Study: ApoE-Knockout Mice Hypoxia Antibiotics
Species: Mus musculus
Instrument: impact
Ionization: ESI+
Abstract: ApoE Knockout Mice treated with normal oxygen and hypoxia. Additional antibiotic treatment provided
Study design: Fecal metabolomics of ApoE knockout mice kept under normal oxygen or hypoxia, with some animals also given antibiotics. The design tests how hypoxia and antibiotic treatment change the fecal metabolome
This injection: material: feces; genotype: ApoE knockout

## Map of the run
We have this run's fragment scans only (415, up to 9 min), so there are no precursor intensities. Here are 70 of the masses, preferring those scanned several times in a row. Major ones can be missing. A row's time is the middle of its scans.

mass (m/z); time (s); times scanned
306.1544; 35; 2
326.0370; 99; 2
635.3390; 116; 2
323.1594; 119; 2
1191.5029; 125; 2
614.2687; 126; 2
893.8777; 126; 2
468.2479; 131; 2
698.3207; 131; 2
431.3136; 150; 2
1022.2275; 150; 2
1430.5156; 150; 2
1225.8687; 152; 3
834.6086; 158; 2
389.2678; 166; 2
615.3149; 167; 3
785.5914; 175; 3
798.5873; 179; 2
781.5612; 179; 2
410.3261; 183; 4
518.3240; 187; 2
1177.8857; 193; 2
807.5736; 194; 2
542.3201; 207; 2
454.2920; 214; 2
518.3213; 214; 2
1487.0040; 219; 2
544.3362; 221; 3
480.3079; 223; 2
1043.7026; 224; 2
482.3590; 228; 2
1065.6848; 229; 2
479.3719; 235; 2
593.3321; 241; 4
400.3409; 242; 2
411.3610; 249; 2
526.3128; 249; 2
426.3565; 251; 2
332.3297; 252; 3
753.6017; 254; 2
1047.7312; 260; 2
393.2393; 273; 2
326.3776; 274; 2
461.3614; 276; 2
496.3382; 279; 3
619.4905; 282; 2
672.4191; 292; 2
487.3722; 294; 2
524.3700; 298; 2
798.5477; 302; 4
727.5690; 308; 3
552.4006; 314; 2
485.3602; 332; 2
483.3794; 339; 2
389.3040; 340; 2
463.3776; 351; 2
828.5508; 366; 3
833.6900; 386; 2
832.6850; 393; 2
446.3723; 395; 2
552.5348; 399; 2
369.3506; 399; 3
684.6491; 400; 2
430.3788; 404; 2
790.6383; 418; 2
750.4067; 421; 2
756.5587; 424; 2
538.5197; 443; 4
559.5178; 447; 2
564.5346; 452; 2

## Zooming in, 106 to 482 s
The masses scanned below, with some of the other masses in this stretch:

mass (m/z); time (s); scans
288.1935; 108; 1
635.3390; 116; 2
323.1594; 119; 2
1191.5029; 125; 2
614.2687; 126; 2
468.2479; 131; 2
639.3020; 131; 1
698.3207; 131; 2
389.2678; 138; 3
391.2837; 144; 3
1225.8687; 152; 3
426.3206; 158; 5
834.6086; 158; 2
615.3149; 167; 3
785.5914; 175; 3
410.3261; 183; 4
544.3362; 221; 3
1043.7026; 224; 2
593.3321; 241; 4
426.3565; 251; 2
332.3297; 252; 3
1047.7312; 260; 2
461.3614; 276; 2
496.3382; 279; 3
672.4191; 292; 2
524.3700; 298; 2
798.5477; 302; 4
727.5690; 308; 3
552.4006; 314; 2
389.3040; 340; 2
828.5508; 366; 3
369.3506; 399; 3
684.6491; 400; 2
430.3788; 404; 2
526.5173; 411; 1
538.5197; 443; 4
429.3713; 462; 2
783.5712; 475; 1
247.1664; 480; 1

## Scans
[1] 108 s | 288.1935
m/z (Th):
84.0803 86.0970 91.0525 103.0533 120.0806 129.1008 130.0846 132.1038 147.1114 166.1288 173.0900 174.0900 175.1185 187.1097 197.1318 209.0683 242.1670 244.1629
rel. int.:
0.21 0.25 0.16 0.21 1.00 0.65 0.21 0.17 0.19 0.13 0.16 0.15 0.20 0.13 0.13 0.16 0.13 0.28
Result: By mass alone: 120.0806 C8H10N+, 103.0533 C8H7+, 84.0803 C5H10N+.

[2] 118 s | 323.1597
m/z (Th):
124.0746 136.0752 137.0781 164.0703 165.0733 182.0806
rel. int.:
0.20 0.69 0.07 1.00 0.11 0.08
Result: Composition C16H23N2O5+; not identified further. (p = 0.98)

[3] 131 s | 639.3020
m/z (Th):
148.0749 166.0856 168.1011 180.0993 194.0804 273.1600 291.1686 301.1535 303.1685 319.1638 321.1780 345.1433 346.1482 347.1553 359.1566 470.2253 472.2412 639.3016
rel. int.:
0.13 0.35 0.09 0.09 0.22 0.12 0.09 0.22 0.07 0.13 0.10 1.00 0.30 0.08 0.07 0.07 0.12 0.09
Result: Tentative composition C33H43N4O9+. This ion alone may not settle the call. (p = 0.61)

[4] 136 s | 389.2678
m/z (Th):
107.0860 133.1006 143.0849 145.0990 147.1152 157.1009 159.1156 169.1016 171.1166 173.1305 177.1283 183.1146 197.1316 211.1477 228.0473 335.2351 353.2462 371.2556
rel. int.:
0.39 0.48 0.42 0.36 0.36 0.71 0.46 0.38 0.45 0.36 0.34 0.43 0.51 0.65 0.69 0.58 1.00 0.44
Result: Composition C24H37O4+; not identified further. (p = 1.00) Likely class: Steroids and steroid derivatives.

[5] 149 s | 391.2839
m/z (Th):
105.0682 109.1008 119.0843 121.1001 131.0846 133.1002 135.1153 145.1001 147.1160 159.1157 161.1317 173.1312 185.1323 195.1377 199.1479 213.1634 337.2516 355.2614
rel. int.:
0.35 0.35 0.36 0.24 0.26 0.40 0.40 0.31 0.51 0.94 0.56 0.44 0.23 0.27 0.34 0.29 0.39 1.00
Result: Composition C24H39O4+; not identified further. (p = 1.00) Likely class: Steroids and steroid derivatives.

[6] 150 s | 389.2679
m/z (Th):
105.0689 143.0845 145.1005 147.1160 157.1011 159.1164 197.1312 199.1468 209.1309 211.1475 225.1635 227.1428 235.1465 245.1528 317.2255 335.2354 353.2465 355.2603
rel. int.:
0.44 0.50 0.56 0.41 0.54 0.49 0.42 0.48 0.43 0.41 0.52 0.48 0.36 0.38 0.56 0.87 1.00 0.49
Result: Composition C24H37O4+; not identified further. (p = 1.00) Likely class: Steroids and steroid derivatives.

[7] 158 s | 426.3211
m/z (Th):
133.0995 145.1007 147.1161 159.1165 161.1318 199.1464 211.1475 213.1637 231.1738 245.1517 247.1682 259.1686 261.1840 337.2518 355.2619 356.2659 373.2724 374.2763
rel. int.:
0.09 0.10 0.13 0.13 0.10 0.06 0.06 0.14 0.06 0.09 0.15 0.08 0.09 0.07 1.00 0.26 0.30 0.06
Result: Formula C24H40O5, ion [M+NH4]+. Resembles cholic acid (C(CC(C)C1CCC2C3C(O)CC4CC(O)CCC4(C)C3CC(O)C12C)C(=O)O) but not peak for peak; possibly an isomer. Class: Steroids and steroid derivatives.

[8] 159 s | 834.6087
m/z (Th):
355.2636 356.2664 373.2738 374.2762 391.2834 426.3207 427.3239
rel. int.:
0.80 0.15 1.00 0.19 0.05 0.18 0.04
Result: Appears at about the same time as scan 7, and the two masses fit one molecule, C24H40O5, as [M+NH4]+ there and [2M+NH4]+ here. So this ion is probably C48H84NO10+.

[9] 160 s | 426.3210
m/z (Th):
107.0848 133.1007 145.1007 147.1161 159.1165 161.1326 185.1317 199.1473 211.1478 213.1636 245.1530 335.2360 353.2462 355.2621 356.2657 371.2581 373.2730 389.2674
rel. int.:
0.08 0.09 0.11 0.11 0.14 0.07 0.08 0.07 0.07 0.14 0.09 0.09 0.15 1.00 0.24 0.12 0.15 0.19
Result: C24H40O5, [M+NH4]+: cholic acid or an isomer (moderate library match). CC12CCC(O)CC1CC(O)C1C2CC(O)C2(C)C(C(C)CCC(=O)O)CCC12. Class: Steroids and steroid derivatives.

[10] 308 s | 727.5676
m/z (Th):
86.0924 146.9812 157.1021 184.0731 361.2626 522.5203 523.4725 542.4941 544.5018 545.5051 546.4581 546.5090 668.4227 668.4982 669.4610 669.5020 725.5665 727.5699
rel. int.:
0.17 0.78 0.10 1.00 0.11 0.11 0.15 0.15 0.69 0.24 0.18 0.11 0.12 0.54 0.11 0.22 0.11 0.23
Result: Tentative composition C39H81N2NaO6P+. This scan alone may not settle the call. (p = 0.85)

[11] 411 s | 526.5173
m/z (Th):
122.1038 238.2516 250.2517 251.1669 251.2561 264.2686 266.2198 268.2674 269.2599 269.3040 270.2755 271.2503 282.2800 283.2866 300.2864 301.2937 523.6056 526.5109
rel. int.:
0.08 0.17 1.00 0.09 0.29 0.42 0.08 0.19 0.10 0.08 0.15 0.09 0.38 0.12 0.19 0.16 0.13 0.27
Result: Tentative composition C33H68NO3+. (p = 0.62)

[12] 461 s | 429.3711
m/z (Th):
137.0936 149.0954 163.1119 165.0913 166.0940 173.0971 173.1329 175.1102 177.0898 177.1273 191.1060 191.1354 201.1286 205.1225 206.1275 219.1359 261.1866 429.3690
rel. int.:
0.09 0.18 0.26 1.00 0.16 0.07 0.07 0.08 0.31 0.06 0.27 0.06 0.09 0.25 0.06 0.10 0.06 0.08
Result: Composition C29H49O2+; not identified further. This scan alone may not settle the call.

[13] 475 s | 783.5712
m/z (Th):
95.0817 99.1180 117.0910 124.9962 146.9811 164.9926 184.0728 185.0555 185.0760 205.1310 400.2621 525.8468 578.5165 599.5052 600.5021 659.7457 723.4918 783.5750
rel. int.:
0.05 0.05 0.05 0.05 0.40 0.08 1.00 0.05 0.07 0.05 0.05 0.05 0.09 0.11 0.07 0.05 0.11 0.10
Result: Probably PC O-36:5;O, C44H80NO8P, as [M+H]+. What was isolated is the M+1 isotope of that ion. (p = 0.80)

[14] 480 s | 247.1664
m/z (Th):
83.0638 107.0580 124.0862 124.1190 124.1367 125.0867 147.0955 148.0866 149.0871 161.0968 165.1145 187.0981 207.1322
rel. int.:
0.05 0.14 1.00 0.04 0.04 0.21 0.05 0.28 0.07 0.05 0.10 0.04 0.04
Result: Tentative composition C12H19N6+. This spectrum alone may not be enough to confirm it. (p = 0.78)

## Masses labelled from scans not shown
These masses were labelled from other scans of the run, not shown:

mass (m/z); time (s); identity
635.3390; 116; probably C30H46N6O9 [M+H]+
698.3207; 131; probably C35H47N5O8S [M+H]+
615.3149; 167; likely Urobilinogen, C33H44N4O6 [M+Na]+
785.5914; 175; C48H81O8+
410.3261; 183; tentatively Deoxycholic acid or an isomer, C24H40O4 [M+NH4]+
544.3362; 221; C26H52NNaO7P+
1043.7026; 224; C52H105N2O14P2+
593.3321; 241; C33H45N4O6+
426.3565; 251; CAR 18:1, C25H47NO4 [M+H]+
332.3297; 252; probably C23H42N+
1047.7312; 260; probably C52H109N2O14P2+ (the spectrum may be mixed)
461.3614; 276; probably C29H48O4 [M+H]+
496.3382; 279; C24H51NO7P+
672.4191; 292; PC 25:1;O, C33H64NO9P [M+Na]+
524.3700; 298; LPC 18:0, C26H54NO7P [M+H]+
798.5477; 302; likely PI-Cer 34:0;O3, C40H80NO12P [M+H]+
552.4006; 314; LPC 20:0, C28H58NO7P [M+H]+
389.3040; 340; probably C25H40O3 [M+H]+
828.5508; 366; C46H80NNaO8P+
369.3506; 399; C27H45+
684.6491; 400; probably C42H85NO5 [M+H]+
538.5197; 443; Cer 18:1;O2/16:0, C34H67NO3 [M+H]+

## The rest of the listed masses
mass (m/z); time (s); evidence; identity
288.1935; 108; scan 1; unlabelled
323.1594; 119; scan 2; C16H23N2O5+
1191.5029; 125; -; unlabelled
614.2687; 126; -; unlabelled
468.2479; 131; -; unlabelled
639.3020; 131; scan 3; tentatively C33H43N4O9+
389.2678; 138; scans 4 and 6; C24H37O4+
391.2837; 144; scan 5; C24H39O4+
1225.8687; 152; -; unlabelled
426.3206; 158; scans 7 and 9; tentatively cholic acid or an isomer, C24H40O5 [M+NH4]+
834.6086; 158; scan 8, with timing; probably [2M+NH4]+ of the molecule that gives 426.3206 (tentatively cholic acid or an isomer)
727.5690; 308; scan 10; tentatively C39H81N2NaO6P+
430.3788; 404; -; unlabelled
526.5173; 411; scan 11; tentatively C33H68NO3+
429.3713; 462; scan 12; probably C29H49O2+
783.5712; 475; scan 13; perhaps an isotope peak of C44H81NO8P+
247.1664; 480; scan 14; tentatively C12H19N6+

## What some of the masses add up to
- At 158 s, 2 masses probably come from one molecule, tentatively cholic acid or an isomer (C24H40O5): 426.3206 [M+NH4]+ and 834.6086 [2M+NH4]+.